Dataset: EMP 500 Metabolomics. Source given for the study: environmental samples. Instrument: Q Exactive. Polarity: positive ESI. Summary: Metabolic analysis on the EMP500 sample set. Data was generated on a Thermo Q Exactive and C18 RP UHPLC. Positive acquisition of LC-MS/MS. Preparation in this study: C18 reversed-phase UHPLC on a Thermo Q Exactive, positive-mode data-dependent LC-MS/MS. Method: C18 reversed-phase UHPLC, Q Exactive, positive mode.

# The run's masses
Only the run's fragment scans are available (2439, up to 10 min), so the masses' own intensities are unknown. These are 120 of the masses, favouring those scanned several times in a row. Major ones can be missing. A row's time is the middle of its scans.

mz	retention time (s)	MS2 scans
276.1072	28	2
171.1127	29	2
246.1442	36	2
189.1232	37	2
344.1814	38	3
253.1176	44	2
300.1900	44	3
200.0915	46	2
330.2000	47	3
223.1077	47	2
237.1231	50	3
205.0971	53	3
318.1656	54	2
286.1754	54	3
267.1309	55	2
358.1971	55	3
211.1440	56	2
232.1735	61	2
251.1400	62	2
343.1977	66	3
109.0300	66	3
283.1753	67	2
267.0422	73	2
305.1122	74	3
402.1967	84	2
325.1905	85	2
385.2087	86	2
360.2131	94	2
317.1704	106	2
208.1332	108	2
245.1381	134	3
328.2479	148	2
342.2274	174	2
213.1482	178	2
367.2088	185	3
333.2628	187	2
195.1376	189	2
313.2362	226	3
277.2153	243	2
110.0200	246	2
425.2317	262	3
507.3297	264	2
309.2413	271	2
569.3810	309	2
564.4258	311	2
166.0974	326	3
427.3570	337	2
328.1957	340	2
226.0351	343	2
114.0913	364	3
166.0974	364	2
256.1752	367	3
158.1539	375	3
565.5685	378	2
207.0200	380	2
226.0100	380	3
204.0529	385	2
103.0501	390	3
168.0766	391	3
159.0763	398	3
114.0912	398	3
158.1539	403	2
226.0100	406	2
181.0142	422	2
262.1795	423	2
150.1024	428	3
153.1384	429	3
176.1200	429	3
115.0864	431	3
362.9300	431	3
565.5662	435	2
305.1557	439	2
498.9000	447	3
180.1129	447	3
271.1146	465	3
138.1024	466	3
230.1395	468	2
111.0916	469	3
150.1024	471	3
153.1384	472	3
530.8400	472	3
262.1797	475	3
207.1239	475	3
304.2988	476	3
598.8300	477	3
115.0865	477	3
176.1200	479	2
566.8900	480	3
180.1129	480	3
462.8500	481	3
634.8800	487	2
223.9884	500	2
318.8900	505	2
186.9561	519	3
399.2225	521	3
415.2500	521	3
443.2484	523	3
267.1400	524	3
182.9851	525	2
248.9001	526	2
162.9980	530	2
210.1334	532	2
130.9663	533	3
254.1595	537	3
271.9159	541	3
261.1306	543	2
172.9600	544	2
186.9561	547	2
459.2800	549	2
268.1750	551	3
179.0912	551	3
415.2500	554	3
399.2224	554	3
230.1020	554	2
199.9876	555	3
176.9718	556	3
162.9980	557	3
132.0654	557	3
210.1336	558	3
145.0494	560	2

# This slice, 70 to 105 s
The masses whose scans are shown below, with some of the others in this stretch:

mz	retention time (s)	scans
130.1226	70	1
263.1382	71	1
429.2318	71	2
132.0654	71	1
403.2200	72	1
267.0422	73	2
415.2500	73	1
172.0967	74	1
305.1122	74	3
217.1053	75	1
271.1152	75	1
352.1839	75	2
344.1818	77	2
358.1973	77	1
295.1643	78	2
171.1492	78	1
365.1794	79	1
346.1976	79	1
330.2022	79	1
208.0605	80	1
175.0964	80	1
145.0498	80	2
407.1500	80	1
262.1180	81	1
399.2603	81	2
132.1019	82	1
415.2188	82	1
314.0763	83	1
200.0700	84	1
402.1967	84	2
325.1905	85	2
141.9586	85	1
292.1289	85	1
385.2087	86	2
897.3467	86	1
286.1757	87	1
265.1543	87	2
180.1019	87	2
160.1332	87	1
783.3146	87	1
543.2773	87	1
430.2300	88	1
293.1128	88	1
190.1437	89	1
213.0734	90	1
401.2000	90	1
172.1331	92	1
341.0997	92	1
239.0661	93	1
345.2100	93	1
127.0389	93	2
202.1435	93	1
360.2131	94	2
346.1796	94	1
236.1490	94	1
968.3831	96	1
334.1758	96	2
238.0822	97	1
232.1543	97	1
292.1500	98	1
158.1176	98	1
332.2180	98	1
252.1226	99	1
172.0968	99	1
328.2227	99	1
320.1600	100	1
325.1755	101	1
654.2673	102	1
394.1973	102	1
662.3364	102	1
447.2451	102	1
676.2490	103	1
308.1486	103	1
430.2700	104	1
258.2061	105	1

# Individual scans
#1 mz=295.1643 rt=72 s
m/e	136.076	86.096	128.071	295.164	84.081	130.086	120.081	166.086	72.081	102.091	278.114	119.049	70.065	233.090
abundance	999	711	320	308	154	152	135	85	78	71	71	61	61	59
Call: Assigned ions: 136.076 C8H10NO+, 86.096 C5H12N+. [M+H]+ of C15H22N2O4: H-Leu-Tyr-OH, CC(C)CC(N)C(=O)NC(Cc1ccc(O)cc1)C(=O)O, or an isomer much like it. (p = 0.93). Likely class: Carboxylic acids and derivatives.
Structure candidates for C15H22N2O4 [M+H]+, most likely first: 0.44 H-Leu-Tyr-OH, CC(C)CC(N)C(=O)NC(Cc1ccc(O)cc1)C(=O)O; 0.07 Ile-Tyr, CCC(C)C(N)C(=O)NC(Cc1ccc(O)cc1)C(=O)O; 0.49 other

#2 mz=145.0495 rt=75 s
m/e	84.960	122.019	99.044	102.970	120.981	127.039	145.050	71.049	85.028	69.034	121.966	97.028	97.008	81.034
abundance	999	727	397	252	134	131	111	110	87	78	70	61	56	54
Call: Losses from the precursor: H2O to 127.039, CH2O2 to 99.044, C2H2O3 to 71.049. Peaks explained: 127.039 C6H7O3+, 99.044 C5H7O2+, 85.028 C4H5O2+, 71.049 C4H7O+. Tentative composition C6H9O4+. Much of the strong signal is not assigned to this ion.

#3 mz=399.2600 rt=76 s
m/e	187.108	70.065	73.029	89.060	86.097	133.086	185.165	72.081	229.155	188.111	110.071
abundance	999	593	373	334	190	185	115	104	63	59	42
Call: Fragments: 187.108 C8H15N2O3+, 185.165 C10H21N2O+, 86.097 C5H12N+, 73.029 C3H5O2+, 72.081 C4H10N+, 70.065 C4H8N+. C19H35N4O5+; most likely C19H34N4O5 as [M+H]+. No structure assigned. (p = 0.95). Likely class: Polypeptides.
Structure candidates for C19H34N4O5 [M+H]+, most likely first: 0.06 CC(C)CC(N)C(=O)NC(C(=O)N1CCCC1C(=O)NC(C)C(=O)O)C(C)C (in silico); 0.04 CCC(C)C(N)C(=O)NC(C(=O)N1CCCC1C(=O)NC(C)C(=O)O)C(C)C (in silico); 0.04 CCC(C)C(NC(=O)C(N)C(C)C)C(=O)N1CCCC1C(=O)NC(C)C(=O)O (in silico); 0.86 other

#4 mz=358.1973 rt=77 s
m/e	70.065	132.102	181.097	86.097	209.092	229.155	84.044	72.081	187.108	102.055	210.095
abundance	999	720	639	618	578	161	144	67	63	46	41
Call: Fragments: 132.102 C6H14NO2+, 70.065 C4H8N+. C16H28N3O6+; most likely C16H27N3O6 as [M+H]+. No structure assigned. (p = 0.97). Likely class: Carboxylic acids and derivatives.
Structure candidates for C16H27N3O6 [M+H]+, most likely first: 0.12 Pro-Glu-Ile, CCC(C)C(NC(=O)C(CCC(=O)O)NC(=O)C1CCCN1)C(=O)O; 0.03 Glu-Ile-Pro, CCC(C)C(NC(=O)C(N)CCC(=O)O)C(=O)N1CCCC1C(=O)O; 0.85 other

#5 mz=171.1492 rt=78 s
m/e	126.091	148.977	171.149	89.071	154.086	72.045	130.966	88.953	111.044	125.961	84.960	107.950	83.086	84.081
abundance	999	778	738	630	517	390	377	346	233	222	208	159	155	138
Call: Losses from the precursor: C2H7N to 126.091. Ion formula C9H19N2O+; adduct and structure open. A better scan would help confirm this.

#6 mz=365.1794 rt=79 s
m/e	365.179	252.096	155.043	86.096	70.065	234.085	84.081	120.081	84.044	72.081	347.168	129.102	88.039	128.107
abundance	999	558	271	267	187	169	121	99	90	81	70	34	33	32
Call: Losses from the precursor: H2O to 347.168. Assigned ions: 252.096 C9H15N3NaO4+, 155.043 C4H8N2NaO3+. Tentative composition C15H26N4NaO5+. (p = 0.69)

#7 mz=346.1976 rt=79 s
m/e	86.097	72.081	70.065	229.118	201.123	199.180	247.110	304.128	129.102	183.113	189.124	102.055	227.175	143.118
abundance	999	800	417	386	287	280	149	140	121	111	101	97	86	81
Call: C15H28N3O6+; most likely C15H27N3O6 as [M+H]+. No structure assigned. (p = 0.96)

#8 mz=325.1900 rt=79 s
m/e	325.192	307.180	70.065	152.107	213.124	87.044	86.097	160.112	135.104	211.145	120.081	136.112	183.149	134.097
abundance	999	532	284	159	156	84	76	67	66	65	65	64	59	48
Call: Fragment formulas: 307.180 C20H23N2O+, 70.065 C4H8N+. Ion formula C20H25N2O2+; adduct and structure open. (p = 0.99)

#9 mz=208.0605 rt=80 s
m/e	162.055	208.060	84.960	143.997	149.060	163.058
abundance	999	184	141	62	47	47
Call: Losses from the precursor: CH2O2 to 162.055. Peaks explained: 162.055 C9H8NO2+, 149.060 C9H9O2+. C10H10NO4+; most likely C10H9NO4 as [M+H]+. No structure assigned. (p = 0.90)

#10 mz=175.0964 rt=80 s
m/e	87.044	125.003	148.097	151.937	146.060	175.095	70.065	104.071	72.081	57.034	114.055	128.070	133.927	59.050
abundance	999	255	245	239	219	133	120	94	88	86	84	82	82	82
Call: Low-mass fragments fit 104.071 C4H10NO2+, 87.044 C4H7O2+, 72.081 C4H10N+, 70.065 C4H8N+, 57.034 C3H5O+. No formula scored well. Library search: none.

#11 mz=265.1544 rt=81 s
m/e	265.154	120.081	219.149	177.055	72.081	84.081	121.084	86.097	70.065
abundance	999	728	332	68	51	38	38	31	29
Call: Neutral losses: CH2O2 (formic acid (or H2O + CO)) to 219.149. Characteristic ions: 120.081 phenylalanine immonium. Level 3: C14H20N2O3 | [M+H]+ | Phenylalanylvaline or isomer | CC(C)C(NC(=O)C(N)Cc1ccccc1)C(=O)O. (Organic acids and derivatives / Carboxylic acids and derivatives)

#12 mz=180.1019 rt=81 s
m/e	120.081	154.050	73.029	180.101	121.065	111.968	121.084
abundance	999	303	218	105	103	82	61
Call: Fragment formulas: 120.081 C8H10N+, 73.029 C3H5O2+. C10H14NO2+; most likely C10H13NO2 as [M+H]+. No structure assigned. (p = 1.00).
Structure candidates for C10H13NO2 [M+H]+, most likely first: 0.35 Methyl l-phenylalaninate, COC(=O)C(N)Cc1ccccc1; 0.65 other

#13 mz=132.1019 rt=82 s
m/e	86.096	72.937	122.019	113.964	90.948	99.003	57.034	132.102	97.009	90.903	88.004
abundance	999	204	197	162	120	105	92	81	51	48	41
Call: Fragment formulas: 86.096 C5H12N+, 57.034 C3H5O+. C6H14NO2+; most likely C6H13NO2 as [M+H]+. No structure assigned. (p = 0.96). Likely class: Carboxylic acids and derivatives.
Structure candidates for C6H13NO2 [M+H]+, most likely first: 0.17 Leucine, CC(C)CC(N)C(=O)O; 0.12 Isoleucine, CCC(C)C(N)C(=O)O; 0.05 Norleucine, CCCCC(N)C(=O)O; 0.66 other

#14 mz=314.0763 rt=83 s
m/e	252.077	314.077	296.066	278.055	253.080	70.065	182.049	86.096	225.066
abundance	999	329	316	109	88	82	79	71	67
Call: Assigned product ions: 296.066 C15H10N3O4+, 278.055 C15H8N3O3+, 252.077 C14H10N3O2+, 225.066 C13H9N2O2+. C15H12N3O5+; most likely C15H11N3O5 as [M+H]+. No structure assigned. (p = 0.95)

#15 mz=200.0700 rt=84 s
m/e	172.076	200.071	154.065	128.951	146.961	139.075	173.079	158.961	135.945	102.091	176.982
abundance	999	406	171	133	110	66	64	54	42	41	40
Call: Fragments: 172.076 C11H10NO+, 154.065 C11H8N+. Ion formula C12H10NO2+; adduct and structure open. (p = 0.96)

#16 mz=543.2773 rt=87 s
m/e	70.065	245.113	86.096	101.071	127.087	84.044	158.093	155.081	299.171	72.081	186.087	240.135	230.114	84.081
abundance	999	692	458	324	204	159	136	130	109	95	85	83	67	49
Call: Assigned ions: 245.113 C10H17N2O5+, 127.087 C6H11N2O+, 101.071 C4H9N2O+, 86.096 C5H12N+, 84.044 C4H6NO+, 70.065 C4H8N+. C23H39N6O9+; most likely C23H38N6O9 as [M+H]+. No structure assigned. (p = 0.93). Likely class: Polypeptides.
Structure candidates for C23H38N6O9 [M+H]+, most likely first: 0.11 CC(C)CC(NC(=O)C(C)NC(=O)C(N)CC(N)=O)C(=O)N1CCCC1C(=O)NC(CCC(=O)O)C(=O)O; 0.89 other

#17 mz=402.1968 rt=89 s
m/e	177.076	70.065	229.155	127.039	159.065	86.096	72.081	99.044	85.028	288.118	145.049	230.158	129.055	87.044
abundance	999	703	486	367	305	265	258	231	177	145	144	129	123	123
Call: Low-mass fragments fit 87.044 C4H7O2+, 86.096 C5H12N+, 85.028 C4H5O2+, 72.081 C4H10N+, 70.065 C4H8N+. Commonly read as 86.096 (leucine or isoleucine immonium), 70.065 (proline immonium), though other structures fit. No formula scored well. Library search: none.

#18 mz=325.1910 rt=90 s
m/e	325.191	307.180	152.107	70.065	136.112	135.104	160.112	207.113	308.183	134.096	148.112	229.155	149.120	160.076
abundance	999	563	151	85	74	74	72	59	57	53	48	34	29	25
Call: Peaks explained: 307.180 C20H23N2O+, 152.107 C9H14NO+. Ion formula C20H25N2O2+; adduct and structure open. (p = 1.00)

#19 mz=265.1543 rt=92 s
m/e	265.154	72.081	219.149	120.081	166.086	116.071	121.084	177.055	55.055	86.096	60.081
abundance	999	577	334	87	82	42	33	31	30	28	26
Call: Fragment formulas: 219.149 C13H19N2O+, 120.081 C8H10N+, 72.081 C4H10N+. Tentative composition C14H21N2O3+. (p = 0.89). Likely class: Carboxylic acids and derivatives.
Structure candidates for C14H21N2O3 [M]+, most likely first: 0.22 C[N+](C)(C)CC(=O)NC(Cc1ccccc1)C(=O)O (in silico); 0.78 other

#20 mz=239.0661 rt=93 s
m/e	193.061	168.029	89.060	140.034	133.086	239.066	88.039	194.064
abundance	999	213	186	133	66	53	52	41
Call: Assigned product ions: 193.061 C9H9N2O3+, 168.029 C7H6NO4+, 140.034 C6H6NO3+. C10H11N2O5+; most likely C10H10N2O5 as [M+H]+. No structure assigned. (p = 0.76)

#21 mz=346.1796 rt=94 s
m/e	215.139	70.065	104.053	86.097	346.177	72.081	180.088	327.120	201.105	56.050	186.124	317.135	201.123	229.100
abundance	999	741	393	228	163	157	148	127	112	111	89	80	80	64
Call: Peaks explained: 215.139 C10H19N2O3+, 201.105 C9H17N2OS+, 104.053 C4H10NS+, 86.097 C5H12N+, 72.081 C4H10N+, 70.065 C4H8N+. C15H28N3O4S+; most likely C15H27N3O4S as [M+H]+. No structure assigned. (p = 0.95).
Structure candidates for C15H27N3O4S [M+H]+, most likely first: 0.32 Met-Pro-Val, CSCCC(N)C(=O)N1CCCC1C(=O)NC(C(=O)O)C(C)C; 0.68 other

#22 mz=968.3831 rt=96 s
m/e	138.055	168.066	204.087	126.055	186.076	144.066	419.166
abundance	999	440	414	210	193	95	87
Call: Assigned product ions: 168.066 C8H10NO3+, 138.055 C7H8NO2+. Tentative composition C38H66NO27+. (p = 0.51)

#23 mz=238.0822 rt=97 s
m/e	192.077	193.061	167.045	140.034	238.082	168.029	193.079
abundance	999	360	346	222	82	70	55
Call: Peaks explained: 193.061 C9H9N2O3+, 192.077 C9H10N3O2+, 167.045 C7H7N2O3+. C10H12N3O4+; most likely C10H11N3O4 as [M+H]+. No structure assigned. (p = 0.98). Likely class: Carboxylic acids and derivatives.
Structure candidates for C10H11N3O4 [M+H]+, most likely first: 0.11 CC(NC(=O)c1cccc(C(N)=O)n1)C(=O)O (in silico); 0.04 CC(NC(=O)c1ccc(C(N)=O)cn1)C(=O)O (in silico); 0.85 other

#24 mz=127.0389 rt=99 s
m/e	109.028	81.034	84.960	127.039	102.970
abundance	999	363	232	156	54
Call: Assigned ions: 109.028 C6H5O2+, 81.034 C5H5O+. Ion formula C6H7O3+; adduct and structure open. (p = 1.00)

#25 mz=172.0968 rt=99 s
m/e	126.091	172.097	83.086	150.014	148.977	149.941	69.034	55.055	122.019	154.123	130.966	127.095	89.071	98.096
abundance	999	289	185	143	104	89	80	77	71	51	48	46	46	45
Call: Fragments: 126.091 C7H12NO+, 83.086 C6H11+. C8H14NO3+; most likely C8H13NO3 as [M+H]+. No structure assigned. (p = 0.94)

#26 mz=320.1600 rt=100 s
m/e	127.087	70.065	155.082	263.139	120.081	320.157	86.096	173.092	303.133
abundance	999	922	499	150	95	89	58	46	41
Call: Assigned product ions: 155.082 C7H11N2O2+, 127.087 C6H11N2O+, 70.065 C4H8N+. Ion formula C16H22N3O4+; adduct and structure open. (p = 1.00)

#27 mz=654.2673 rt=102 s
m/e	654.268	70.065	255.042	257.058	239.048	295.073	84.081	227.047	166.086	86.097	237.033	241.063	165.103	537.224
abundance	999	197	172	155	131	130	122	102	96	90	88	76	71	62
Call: Low-mass fragments fit 86.097 C5H12N+, 84.081 C5H10N+, 70.065 C4H8N+. Commonly read as 86.097 (leucine or isoleucine immonium), 84.081 (lysine or pipecolate immonium), 70.065 (proline immonium), though other structures fit. No formula scored well. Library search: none.

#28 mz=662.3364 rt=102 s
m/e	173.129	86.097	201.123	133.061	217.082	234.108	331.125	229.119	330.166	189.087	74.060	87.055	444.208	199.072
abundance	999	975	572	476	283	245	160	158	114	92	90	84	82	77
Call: Assigned product ions: 173.129 C8H17N2O2+, 86.097 C5H12N+. C27H48N7O12+; most likely C27H47N7O12 as [M+H]+. No structure assigned. (p = 0.87)

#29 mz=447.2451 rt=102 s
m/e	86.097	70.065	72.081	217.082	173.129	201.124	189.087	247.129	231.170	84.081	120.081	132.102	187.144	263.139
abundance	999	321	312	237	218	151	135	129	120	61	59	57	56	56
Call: Fragment formulas: 86.097 C5H12N+, 70.065 C4H8N+. C19H35N4O8+; most likely C19H34N4O8 as [M+H]+. No structure assigned. (p = 0.91)

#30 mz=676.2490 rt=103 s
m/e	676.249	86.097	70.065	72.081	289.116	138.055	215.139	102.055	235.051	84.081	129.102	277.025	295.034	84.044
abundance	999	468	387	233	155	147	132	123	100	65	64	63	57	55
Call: Low-mass fragments fit 102.055 C4H8NO2+, 86.097 C5H12N+, 84.081 C5H10N+, 72.081 C4H10N+, 70.065 C4H8N+. Commonly read as 86.097 (leucine or isoleucine immonium), 70.065 (proline immonium), though other structures fit. No formula scored well. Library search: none.

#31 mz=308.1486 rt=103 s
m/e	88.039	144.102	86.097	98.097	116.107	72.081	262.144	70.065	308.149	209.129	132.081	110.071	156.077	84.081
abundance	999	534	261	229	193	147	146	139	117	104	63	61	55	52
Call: Assigned ions: 144.102 C7H14NO2+, 88.039 C3H6NO2+. C16H22NO5+; most likely C16H21NO5 as [M+H]+. No structure assigned. (p = 0.95) Likely class: Carboxylic acids and derivatives.

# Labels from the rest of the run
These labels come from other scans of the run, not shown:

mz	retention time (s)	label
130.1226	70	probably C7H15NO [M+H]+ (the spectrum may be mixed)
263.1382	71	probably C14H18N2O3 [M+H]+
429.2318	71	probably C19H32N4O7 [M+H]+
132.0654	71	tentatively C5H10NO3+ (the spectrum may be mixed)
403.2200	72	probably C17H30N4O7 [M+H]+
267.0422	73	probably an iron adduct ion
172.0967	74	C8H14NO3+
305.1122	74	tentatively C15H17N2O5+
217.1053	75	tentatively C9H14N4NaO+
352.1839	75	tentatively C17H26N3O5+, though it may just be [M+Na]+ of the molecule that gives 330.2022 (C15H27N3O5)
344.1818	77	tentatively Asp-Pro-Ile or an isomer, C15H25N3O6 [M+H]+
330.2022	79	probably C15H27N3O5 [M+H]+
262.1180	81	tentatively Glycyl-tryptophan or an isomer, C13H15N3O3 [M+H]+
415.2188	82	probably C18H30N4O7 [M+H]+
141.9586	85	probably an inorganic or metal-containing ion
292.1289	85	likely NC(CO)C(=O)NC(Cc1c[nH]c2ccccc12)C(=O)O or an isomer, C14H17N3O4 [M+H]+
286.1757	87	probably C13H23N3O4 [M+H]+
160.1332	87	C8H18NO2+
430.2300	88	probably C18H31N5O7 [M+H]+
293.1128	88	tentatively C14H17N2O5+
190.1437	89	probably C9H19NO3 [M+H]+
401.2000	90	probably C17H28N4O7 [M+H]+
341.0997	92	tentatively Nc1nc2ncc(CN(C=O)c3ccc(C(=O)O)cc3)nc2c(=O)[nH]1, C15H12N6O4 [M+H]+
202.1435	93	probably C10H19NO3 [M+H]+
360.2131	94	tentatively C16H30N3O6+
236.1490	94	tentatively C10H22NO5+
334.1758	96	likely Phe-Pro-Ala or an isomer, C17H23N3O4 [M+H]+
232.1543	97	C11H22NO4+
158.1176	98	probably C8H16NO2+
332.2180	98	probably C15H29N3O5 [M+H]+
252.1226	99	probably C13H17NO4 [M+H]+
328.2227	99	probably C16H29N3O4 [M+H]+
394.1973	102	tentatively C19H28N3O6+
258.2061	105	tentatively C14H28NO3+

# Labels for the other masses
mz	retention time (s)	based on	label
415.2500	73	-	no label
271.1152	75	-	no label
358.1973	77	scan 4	probably C16H27N3O6 [M+H]+
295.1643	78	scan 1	H-Leu-Tyr-OH or an isomer, C15H22N2O4 [M+H]+
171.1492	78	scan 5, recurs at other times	probably C9H19N2O+ (perhaps background, or a peak's tail)
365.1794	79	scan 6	tentatively C15H26N4NaO5+
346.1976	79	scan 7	probably C15H27N3O6 [M+H]+
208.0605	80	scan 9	probably C10H9NO4 [M+H]+
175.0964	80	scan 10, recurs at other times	no label (perhaps background, or a peak's tail)
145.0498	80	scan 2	tentatively C6H9O4+ (the spectrum may be mixed)
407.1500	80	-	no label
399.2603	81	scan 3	probably C19H34N4O5 [M+H]+
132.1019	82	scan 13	probably C6H13NO2 [M+H]+
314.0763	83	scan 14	probably C15H11N3O5 [M+H]+
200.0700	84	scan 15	C12H10NO2+
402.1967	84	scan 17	no label
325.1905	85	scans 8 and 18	C20H25N2O2+
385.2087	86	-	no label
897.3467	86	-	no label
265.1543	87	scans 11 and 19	tentatively Phenylalanylvaline or an isomer, C14H20N2O3 [M+H]+
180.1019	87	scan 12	probably C10H13NO2 [M+H]+
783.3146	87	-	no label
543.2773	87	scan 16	probably C23H38N6O9 [M+H]+
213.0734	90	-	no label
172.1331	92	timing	probably [M+H-H2O]+ of the molecule that gives 190.1437 (C9H19NO3)
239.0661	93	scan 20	probably C10H10N2O5 [M+H]+
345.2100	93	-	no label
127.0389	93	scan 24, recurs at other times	C6H7O3+ (perhaps background, or a peak's tail)
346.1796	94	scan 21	probably C15H27N3O4S [M+H]+
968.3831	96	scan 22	tentatively C38H66NO27+
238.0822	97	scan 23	probably C10H11N3O4 [M+H]+
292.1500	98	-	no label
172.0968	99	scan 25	probably C8H13NO3 [M+H]+
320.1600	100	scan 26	C16H22N3O4+
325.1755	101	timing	probably [M+NH4]+ of the molecule that gives 308.1486 (C16H21NO5)
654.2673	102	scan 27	no label
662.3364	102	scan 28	probably C27H47N7O12 [M+H]+
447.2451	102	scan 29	probably C19H34N4O8 [M+H]+
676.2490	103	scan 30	no label
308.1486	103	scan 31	probably C16H21NO5 [M+H]+
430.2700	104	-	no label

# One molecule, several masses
- At 89 s, 2 masses probably come from one molecule, C9H19NO3: 190.1437 [M+H]+ and 172.1331 [M+H-H2O]+.
- At 103 s, 2 masses probably come from one molecule, C16H21NO5: 308.1486 [M+H]+ and 325.1755 [M+NH4]+.